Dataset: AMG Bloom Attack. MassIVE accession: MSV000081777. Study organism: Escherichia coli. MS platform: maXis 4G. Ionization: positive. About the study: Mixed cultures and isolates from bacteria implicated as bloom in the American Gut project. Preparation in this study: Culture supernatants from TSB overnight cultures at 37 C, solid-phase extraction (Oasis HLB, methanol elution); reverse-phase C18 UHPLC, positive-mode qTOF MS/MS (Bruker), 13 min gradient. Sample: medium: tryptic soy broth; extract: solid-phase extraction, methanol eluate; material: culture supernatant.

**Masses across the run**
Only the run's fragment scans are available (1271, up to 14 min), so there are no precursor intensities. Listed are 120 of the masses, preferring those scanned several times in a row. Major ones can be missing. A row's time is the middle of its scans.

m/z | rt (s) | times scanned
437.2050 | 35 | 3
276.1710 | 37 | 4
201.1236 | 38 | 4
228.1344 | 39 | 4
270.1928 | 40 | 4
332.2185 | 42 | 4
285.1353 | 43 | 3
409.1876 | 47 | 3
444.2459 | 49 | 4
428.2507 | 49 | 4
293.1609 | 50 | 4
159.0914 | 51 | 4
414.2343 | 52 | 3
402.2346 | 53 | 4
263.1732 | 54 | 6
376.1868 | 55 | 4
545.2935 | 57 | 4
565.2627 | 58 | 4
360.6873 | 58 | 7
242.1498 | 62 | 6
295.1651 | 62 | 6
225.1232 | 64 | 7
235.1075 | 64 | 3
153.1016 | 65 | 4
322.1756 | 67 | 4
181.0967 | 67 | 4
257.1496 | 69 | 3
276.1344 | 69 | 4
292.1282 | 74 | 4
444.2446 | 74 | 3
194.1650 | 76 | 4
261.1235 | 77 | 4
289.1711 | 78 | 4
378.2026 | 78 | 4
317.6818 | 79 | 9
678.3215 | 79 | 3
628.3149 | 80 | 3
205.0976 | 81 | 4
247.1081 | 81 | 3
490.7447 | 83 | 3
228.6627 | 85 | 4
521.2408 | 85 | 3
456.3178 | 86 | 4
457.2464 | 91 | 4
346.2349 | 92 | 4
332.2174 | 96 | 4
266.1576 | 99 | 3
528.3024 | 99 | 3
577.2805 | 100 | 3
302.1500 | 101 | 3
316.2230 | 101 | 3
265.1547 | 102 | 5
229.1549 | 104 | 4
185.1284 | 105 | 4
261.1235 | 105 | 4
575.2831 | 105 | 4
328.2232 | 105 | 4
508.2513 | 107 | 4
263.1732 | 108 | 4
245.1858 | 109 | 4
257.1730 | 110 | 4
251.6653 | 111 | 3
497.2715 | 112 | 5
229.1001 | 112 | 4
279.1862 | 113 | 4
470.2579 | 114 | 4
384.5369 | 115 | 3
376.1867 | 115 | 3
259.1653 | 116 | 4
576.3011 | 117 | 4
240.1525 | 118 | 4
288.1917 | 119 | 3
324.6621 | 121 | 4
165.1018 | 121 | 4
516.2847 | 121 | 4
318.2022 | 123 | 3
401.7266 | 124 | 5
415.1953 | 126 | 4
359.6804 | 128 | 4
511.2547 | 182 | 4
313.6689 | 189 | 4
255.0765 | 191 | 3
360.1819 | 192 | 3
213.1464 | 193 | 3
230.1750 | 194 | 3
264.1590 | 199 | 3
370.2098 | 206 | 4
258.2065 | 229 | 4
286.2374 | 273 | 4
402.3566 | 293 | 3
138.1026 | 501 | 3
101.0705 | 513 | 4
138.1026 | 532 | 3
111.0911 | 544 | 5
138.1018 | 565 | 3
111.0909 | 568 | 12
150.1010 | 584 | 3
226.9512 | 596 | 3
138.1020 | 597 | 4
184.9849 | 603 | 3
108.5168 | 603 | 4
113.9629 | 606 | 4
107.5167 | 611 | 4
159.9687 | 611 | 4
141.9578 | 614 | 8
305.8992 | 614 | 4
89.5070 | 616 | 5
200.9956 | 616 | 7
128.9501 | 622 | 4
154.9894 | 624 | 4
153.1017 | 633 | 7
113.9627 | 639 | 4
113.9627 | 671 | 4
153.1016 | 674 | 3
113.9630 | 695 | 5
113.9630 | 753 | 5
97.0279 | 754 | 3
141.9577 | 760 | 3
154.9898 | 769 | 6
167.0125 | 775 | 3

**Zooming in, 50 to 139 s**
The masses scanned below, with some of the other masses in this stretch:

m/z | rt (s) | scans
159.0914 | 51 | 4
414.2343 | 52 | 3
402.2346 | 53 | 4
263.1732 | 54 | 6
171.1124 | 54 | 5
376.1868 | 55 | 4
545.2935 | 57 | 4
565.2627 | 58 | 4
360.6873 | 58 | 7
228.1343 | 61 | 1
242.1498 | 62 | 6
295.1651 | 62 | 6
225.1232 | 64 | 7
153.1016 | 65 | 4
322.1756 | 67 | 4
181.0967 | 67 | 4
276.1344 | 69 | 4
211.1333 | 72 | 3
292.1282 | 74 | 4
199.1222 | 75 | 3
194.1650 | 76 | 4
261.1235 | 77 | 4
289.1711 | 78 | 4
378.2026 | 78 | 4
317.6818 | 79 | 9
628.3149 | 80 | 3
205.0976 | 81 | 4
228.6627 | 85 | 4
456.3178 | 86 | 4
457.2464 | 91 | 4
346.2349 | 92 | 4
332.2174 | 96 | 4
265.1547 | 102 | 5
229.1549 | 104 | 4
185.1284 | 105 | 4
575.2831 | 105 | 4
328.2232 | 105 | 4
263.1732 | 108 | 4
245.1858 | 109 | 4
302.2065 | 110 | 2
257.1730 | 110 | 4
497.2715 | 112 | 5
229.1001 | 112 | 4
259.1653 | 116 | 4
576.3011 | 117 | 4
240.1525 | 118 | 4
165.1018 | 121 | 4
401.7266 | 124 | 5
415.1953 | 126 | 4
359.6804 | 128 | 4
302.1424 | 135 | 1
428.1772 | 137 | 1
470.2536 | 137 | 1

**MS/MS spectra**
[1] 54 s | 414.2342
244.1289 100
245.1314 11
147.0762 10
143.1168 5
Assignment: Ion C18H32N5O6+, likely [M+H]+ of C18H31N5O6; structure open. Confidence 0.99. Class: Polypeptides.
Annotated peaks: 244.1289 C10H18N3O4+ loss of C8H14N2O2 | 147.0762 C5H11N2O3+ | 143.1168 C7H15N2O+
Structure candidates for C18H31N5O6 [M+H]+, most likely first: CCC(C)C(NC(=O)CN)C(=O)N1CCCC1C(=O)NC(CCC(N)=O)C(=O)O (in silico): 0.11 | CC(C)CC(NC(=O)CN)C(=O)N1CCCC1C(=O)NC(CCC(N)=O)C(=O)O (in silico): 0.05 | none of these: 0.84

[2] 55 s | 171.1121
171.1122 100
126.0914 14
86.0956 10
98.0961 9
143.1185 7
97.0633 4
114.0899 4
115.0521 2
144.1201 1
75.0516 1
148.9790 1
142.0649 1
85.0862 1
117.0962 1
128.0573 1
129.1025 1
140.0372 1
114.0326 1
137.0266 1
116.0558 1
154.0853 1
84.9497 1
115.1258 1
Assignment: Ion C8H15N2O2+, likely [M+H]+ of C8H14N2O2; structure open. Confidence 0.98. Class: Carboxylic acids and derivatives.
Annotated peaks: 171.1122 C8H15N2O2+ (precursor) | 154.0853 C8H12NO2+ loss of NH3 | 143.1185 C7H15N2O+ loss of CO | 129.1025 C6H13N2O+ loss of C2H2O | 126.0914 C7H12NO+ loss of CH3NO | 114.0899 C6H12NO+ loss of C2H3NO | 98.0961 C6H12N+ loss of C2H3NO2 | 97.0633 C6H9O+ loss of C2H6N2O | 86.0956 C5H12N+ loss of C3H3NO2
Structure candidates for C8H14N2O2 [M+H]+, most likely first: CCC(C)C1NC(=O)CNC1=O: 0.23 | 3-(2-methylpropyl)piperazine-2,5-dione, CC(C)CC1NC(=O)CNC1=O: 0.18 | 3,3-diethylpiperazine-2,5-dione, CCC1(CC)NC(=O)CNC1=O: 0.08 | 3-butylpiperazine-2,5-dione, CCCCC1NC(=O)CNC1=O: 0.05 | none of these: 0.46

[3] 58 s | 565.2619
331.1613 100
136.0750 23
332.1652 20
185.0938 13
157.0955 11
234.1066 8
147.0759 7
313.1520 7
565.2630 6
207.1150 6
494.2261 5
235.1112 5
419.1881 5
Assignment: Ion C25H37N6O9+, likely [M+H]+ of C25H36N6O9; structure open. Confidence 0.98. Class: Polypeptides.
Annotated peaks: 565.2630 C25H37N6O9+ (precursor) | 235.1112 C17H15O+ | 234.1066 C8H16N3O5+ | 207.1150 C16H15+ | 147.0759 C5H11N2O3+ | 136.0750 C8H10NO+
Structure candidates for C25H36N6O9 [M+H]+, most likely first: CC(N)C(=O)NC(Cc1ccc(O)cc1)C(=O)N1CCCC1C(=O)NC(CO)C(=O)NCC(=O)NC(C)C(=O)O (in silico): 0.10 | CC(NC(=O)CNC(=O)C(CO)NC(=O)C1CCCN1C(=O)C(C)NC(=O)C(N)Cc1ccc(O)cc1)C(=O)O (in silico): 0.03 | none of these: 0.87

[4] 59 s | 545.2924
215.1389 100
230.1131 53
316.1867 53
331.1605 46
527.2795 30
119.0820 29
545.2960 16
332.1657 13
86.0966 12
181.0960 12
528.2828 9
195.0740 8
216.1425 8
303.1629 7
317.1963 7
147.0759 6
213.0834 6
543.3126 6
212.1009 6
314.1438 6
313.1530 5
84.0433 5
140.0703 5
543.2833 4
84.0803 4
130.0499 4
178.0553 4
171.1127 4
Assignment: Ion C23H41N6O9+, likely [M+H]+ of C23H40N6O9; structure open. Confidence 0.96. Class: Carboxylic acids and derivatives.
Annotated peaks: 545.2960 C23H41N6O9+ (precursor) | 527.2795 C23H39N6O8+ loss of H2O | 331.1605 C13H23N4O6+ | 313.1530 C13H21N4O5+ | 230.1131 C9H16N3O4+ | 215.1389 C10H19N2O3+ | 213.0834 C4H13N4O6+ | 181.0960 C9H13N2O2+ | 171.1127 C8H15N2O2+ | 147.0759 C5H11N2O3+ | 140.0703 C7H10NO2+ | 130.0499 C5H8NO3+ | 119.0820 C4H11N2O2+ | 86.0966 C5H12N+ | 84.0803 C5H10N+ | 84.0433 C4H6NO+
Structure candidates for C23H40N6O9 [M+H]+, most likely first: CC(C)C(NC(=O)C1CCCN1C(=O)C(NC(=O)C(CCC(N)=O)NC(=O)C(N)C(C)O)C(C)O)C(=O)O (in silico): 0.22 | none of these: 0.78

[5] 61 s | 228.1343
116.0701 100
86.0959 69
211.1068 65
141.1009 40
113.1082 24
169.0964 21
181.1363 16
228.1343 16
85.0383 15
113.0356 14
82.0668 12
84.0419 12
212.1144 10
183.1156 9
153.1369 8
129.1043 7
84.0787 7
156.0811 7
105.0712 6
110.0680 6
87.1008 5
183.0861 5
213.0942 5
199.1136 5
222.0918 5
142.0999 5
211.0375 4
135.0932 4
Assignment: The ion is C10H18N3O3+. Confidence 0.95. Class: Carboxylic acids and derivatives.
Annotated peaks: 228.1343 C10H18N3O3+ (precursor) | 211.1068 C10H15N2O3+ loss of NH3 | 169.0964 C8H13N2O2+ loss of C2H5NO | 153.1369 C9H17N2+ loss of CHNO3 | 141.1009 C7H13N2O+ loss of C3H5NO2 | 116.0701 C5H10NO2+ loss of C5H8N2O | 113.1082 C6H13N2+ loss of C4H5NO3 | 113.0356 C4H5N2O2+ loss of C6H13NO | 105.0712 C8H9+ loss of C2H9N3O3 | 86.0959 C5H12N+ loss of C5H6N2O3 | 85.0383 C3H5N2O+ loss of C7H13NO2
Structure candidates for C10H17N3O3 [M+H]+, most likely first: CC(C)CC1NC(=O)C(CC(N)=O)NC1=O: 0.15 | Cordycedipeptide A, CCC(C)C1NC(=O)C(CC(N)=O)NC1=O: 0.08 | none of these: 0.77

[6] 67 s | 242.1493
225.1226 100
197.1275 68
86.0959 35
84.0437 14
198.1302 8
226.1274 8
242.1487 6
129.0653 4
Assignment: The ion is C11H20N3O3+. Confidence 1.00. Class: Carboxylic acids and derivatives.
Annotated peaks: 242.1487 C11H20N3O3+ (precursor) | 225.1226 C11H17N2O3+ loss of NH3 | 197.1275 C10H17N2O2+ loss of CH3NO | 129.0653 C5H9N2O2+ loss of C6H11NO | 86.0959 C5H12N+ loss of C6H8N2O3 | 84.0437 C4H6NO+ loss of C7H14N2O2

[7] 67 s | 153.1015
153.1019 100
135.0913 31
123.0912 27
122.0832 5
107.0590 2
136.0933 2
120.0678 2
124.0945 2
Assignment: The ion is C8H13N2O+. Confidence 1.00.
Annotated peaks: 153.1019 C8H13N2O+ (precursor) | 135.0913 C8H11N2+ loss of H2O | 123.0912 C7H11N2+ loss of CH2O | 107.0590 C6H7N2+ loss of C2H6O

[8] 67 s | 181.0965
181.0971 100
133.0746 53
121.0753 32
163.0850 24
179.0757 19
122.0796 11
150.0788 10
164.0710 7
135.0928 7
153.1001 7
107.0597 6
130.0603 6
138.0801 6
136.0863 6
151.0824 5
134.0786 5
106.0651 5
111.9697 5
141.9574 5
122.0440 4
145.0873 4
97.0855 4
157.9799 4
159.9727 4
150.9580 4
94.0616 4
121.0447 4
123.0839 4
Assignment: The ion is C9H13N2O2+. Confidence 0.92.
Annotated peaks: 181.0971 C9H13N2O2+ (precursor) | 164.0710 C9H10NO2+ loss of NH3 | 163.0850 C9H11N2O+ loss of H2O | 135.0928 C8H11N2+ loss of CH2O2 | 133.0746 C8H9N2+ loss of CH4O2 | 121.0753 C7H9N2+ loss of C2H4O2 | 107.0597 C6H7N2+ loss of C3H6O2 | 106.0651 C7H8N+ loss of C2H5NO2

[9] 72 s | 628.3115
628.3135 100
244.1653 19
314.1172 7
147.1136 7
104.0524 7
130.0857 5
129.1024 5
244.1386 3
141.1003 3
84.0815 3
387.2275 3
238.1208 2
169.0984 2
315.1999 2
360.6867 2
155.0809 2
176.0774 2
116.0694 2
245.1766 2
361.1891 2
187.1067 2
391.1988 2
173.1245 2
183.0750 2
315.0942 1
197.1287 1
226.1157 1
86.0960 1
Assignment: Ion C27H46N7O8S+, likely [M+H]+ of C27H45N7O8S; structure open. Confidence 0.89. Class: Polypeptides. A better scan would help confirm this.
Annotated peaks: 628.3135 C27H46N7O8S+ (precursor) | 244.1653 C11H22N3O3+ | 244.1386 C9H18N5O3+ | 197.1287 C10H17N2O2+ | 187.1067 C8H15N2O3+ | 183.0750 C8H11N2O3+ | 169.0984 C8H13N2O2+ | 155.0809 C7H11N2O2+ | 147.1136 C6H15N2O2+ | 130.0857 C6H12NO2+ | 129.1024 C6H13N2O+ | 116.0694 C5H10NO2+ | 104.0524 C4H10NS+ | 86.0960 C5H12N+ | 84.0815 C5H10N+
Structure candidates for C27H45N7O8S [M+H]+, most likely first: CSCCC(NC(=O)C(C)NC(=O)C1CCC(=O)N1)C(=O)NC(C)C(=O)N1CCCC1C(=O)NC(CCCCN)C(=O)O (in silico): 0.16 | none of these: 0.84

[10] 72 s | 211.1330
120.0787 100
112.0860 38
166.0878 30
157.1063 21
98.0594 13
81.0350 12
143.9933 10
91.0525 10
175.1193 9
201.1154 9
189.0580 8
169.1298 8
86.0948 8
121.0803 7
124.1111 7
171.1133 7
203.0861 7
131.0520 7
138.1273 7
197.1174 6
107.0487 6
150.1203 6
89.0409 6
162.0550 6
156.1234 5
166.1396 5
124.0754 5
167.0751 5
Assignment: Best ion formula, uncertain: C12H19O3+. Confidence 0.63.
Annotated peaks: 197.1174 C11H17O3+ loss of CH2 | 107.0487 C7H7O+ loss of C5H12O2 | 91.0525 C7H7+ loss of C5H12O3 | 81.0350 C5H5O+ loss of C7H14O2

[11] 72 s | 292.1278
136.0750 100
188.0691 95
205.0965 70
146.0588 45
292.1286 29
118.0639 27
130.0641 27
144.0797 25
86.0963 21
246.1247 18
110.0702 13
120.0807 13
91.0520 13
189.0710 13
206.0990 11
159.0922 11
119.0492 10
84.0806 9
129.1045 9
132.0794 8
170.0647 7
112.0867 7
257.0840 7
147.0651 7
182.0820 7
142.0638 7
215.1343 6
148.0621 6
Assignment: [M+H]+ of C14H17N3O4; probably NC(CO)C(=O)NC(Cc1c[nH]c2ccccc12)C(=O)O or a near isomer. Confidence 0.72. Class: Carboxylic acids and derivatives.
Annotated peaks: 292.1286 C14H18N3O4+ (precursor) | 246.1247 C13H16N3O2+ loss of CH2O2 | 205.0965 C11H13N2O2+ loss of C3H5NO2 | 188.0691 C11H10NO2+ loss of C3H8N2O2 | 182.0820 C9H12NO3+ loss of C5H6N2O | 159.0922 C10H11N2+ loss of C4H7NO4 | 146.0588 C9H8NO+ loss of C5H10N2O3 | 144.0797 C10H10N+ loss of C4H8N2O4 | 142.0638 C10H8N+ loss of C4H10N2O4 | 136.0750 C8H10NO+ loss of C6H8N2O3 | 132.0794 C9H10N+ loss of C5H8N2O4 | 130.0641 C9H8N+ loss of C5H10N2O4 | 120.0807 C8H10N+ loss of C6H8N2O4 | 119.0492 C8H7O+ loss of C6H11N3O3 | 118.0639 C8H8N+ loss of C6H10N2O4 | 112.0867 C5H10N3+ loss of C9H8O4 | 110.0702 C5H8N3+ loss of C9H10O4 | 86.0963 C5H12N+ | 84.0806 C5H10N+

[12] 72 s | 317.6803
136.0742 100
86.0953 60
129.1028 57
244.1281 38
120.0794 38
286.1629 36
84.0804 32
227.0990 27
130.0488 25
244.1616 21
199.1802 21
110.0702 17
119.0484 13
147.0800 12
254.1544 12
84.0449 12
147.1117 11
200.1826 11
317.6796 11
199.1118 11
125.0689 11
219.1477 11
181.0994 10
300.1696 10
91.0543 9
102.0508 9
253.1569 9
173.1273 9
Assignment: Low-mass fragments fit 91.0543 C7H7+, 86.0953 C5H12N+, 84.0804 C5H10N+, 84.0449 C4H6NO+. No confident formula. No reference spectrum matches.

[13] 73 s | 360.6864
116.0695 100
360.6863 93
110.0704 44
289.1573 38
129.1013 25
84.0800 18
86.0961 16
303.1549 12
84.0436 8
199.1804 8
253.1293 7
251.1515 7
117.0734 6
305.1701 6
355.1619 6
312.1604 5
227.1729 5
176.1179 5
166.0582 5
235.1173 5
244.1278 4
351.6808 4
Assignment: Low-mass fragments fit 116.0695 C5H10NO2+, 86.0961 C5H12N+, 84.0800 C5H10N+. No confident formula. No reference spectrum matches.

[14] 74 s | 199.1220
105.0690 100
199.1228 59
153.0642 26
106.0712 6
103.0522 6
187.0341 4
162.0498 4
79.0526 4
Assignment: Ion C13H15N2+, likely [M+H]+ of C13H14N2; structure open. A better scan would help confirm this. Confidence 0.85.
Annotated peaks: 199.1228 C13H15N2+ (precursor) | 105.0690 C8H9+ loss of C5H6N2 | 79.0526 C6H7+ loss of C7H8N2
Structure candidates for C13H14N2 [M+H]+, most likely first: N-(2-ethylphenyl)-1-(1H-pyrrol-2-yl)methanimine, CCc1ccccc1N=Cc1ccc[nH]1: 0.11 | 1-[(3-methylphenyl)methyl]pyridin-4-imine, Cc1cccc(Cn2ccc(=N)cc2)c1: 0.09 | 1-[(2-methylphenyl)methyl]pyridin-4-imine, Cc1ccccc1Cn1ccc(=N)cc1: 0.09 | none of these: 0.71

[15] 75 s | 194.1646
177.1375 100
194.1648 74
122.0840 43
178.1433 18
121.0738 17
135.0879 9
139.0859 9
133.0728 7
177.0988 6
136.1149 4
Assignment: Ion C11H20N3+, likely [M+H]+ of C11H19N3; structure open. A better scan would help confirm this. Confidence 0.87.
Annotated peaks: 194.1648 C11H20N3+ (precursor) | 177.1375 C11H17N2+ loss of NH3

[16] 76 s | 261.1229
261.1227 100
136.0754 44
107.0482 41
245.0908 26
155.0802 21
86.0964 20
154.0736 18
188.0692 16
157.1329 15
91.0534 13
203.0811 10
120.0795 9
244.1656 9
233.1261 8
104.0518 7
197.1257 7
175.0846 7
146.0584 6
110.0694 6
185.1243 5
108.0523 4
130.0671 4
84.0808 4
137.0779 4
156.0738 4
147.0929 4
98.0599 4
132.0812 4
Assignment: [M+H]+ of C14H16N2O3; probably cyclo(tyrosyl-prolyl), O=C1NC(Cc2ccc(O)cc2)C(=O)N2CCCC12 or a near isomer. Confidence 0.72. Class: Carboxylic acids and derivatives.
Annotated peaks: 261.1227 C14H17N2O3+ (precursor) | 245.0908 C13H13N2O3+ loss of CH4 | 233.1261 C13H17N2O2+ loss of CO | 203.0811 C11H11N2O2+ loss of C3H6O | 188.0692 C11H10NO2+ loss of C3H7NO | 175.0846 C10H11N2O+ loss of C4H6O2 | 155.0802 C7H11N2O2+ loss of C7H6O | 147.0929 C9H11N2+ loss of C5H6O3 | 146.0584 C9H8NO+ loss of C5H9NO2 | 136.0754 C8H10NO+ loss of C6H7NO2 | 132.0812 C9H10N+ loss of C5H7NO3 | 120.0795 C8H10N+ loss of C6H7NO3 | 107.0482 C7H7O+ loss of C7H10N2O2 | 98.0599 C5H8NO+ loss of C9H9NO2 | 91.0534 C7H7+ loss of C7H10N2O3 | 86.0964 C5H12N+ loss of C9H5NO3 | 84.0808 C5H10N+ loss of C9H7NO3

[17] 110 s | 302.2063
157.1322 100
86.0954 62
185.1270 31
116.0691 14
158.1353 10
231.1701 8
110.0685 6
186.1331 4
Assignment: Tentatively Ala-Ile-Val, CCC(C)C(NC(=O)C(C)N)C(=O)NC(C(=O)O)C(C)C or a related isomer (C14H27N3O4, [M+H]+). Confidence 0.55.
Annotated peaks: 231.1701 C11H23N2O3+ loss of C3H5NO | 185.1270 C9H17N2O2+ loss of C5H11NO2 | 157.1322 C8H17N2O+ loss of C6H11NO3 | 116.0691 C5H10NO2+ loss of C9H18N2O2 | 86.0954 C5H12N+

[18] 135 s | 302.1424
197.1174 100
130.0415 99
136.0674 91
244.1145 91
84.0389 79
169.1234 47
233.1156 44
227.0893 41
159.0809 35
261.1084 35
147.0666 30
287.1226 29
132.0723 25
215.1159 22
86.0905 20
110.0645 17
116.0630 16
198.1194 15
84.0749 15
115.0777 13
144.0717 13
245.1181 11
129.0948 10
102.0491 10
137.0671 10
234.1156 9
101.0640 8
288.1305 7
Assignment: Low-mass fragments fit 169.1234 C10H17O2+. No confident formula. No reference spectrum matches.

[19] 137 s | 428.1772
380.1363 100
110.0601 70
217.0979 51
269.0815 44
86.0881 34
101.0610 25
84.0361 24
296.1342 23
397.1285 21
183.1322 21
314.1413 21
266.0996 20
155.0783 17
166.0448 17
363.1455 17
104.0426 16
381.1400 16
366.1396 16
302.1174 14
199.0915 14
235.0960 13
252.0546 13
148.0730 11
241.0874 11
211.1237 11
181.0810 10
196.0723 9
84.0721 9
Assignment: Mass differences fit C5H8O4 to 296.1342. Low-mass fragments fit 101.0610 C5H9O2+. No confident formula. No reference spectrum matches.

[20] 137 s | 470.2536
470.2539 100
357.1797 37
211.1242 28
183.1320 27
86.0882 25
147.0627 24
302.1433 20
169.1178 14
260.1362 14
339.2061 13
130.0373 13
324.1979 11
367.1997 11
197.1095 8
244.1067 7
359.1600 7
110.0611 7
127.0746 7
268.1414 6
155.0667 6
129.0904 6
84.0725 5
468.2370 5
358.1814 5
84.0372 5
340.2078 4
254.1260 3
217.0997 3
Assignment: Mass differences fit C6H10O4 to 324.1979. Low-mass fragments fit 110.0611 C6H8NO+. No confident formula. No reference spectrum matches.

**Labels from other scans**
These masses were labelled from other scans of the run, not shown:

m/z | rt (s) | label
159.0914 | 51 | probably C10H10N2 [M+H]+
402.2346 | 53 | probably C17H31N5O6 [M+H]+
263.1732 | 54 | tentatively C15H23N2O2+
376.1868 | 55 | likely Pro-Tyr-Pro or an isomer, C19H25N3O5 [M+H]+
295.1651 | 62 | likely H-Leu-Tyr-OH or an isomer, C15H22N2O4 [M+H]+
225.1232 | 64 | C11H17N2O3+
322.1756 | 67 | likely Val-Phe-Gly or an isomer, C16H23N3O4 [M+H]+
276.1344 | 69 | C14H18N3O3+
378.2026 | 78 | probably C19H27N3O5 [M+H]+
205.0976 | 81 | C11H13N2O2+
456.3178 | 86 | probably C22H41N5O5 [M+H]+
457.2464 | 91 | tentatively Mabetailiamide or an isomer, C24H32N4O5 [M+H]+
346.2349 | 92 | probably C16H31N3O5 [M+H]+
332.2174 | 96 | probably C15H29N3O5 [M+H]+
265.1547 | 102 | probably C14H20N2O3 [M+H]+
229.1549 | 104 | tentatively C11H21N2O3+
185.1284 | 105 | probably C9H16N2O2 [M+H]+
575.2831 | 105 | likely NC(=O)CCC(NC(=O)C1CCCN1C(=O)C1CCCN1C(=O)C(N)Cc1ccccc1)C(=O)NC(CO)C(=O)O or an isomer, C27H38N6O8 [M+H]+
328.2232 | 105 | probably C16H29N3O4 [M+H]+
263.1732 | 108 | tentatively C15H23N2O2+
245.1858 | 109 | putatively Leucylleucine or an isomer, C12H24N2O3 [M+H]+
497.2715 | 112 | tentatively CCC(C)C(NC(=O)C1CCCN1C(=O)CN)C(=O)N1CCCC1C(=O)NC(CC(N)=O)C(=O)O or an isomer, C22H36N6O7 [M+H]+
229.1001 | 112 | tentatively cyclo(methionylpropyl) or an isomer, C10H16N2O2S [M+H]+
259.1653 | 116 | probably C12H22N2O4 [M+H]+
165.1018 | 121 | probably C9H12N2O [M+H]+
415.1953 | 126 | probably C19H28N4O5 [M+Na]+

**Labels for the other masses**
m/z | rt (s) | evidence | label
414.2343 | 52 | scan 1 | probably C18H31N5O6 [M+H]+
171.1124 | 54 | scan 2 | probably C8H14N2O2 [M+H]+
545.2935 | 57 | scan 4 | probably C23H40N6O9 [M+H]+
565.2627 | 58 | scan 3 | probably C25H36N6O9 [M+H]+
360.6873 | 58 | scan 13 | unknown
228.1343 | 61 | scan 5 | C10H18N3O3+
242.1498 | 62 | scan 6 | C11H20N3O3+
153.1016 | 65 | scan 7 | C8H13N2O+
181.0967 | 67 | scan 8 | C9H13N2O2+
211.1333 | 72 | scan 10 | tentatively C12H19O3+
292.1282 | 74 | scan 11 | likely NC(CO)C(=O)NC(Cc1c[nH]c2ccccc12)C(=O)O or an isomer, C14H17N3O4 [M+H]+
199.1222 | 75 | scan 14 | probably C13H14N2 [M+H]+
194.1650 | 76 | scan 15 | probably C11H19N3 [M+H]+
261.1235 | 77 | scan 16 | likely cyclo(tyrosyl-prolyl) or an isomer, C14H16N2O3 [M+H]+
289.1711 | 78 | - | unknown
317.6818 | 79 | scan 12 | unknown
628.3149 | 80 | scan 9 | probably C27H45N7O8S [M+H]+
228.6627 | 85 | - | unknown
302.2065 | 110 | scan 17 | tentatively Ala-Ile-Val or an isomer, C14H27N3O4 [M+H]+
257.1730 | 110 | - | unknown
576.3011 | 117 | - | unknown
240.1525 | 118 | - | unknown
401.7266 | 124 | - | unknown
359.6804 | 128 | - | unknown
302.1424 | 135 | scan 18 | unknown
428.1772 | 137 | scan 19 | unknown
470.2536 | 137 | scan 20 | unknown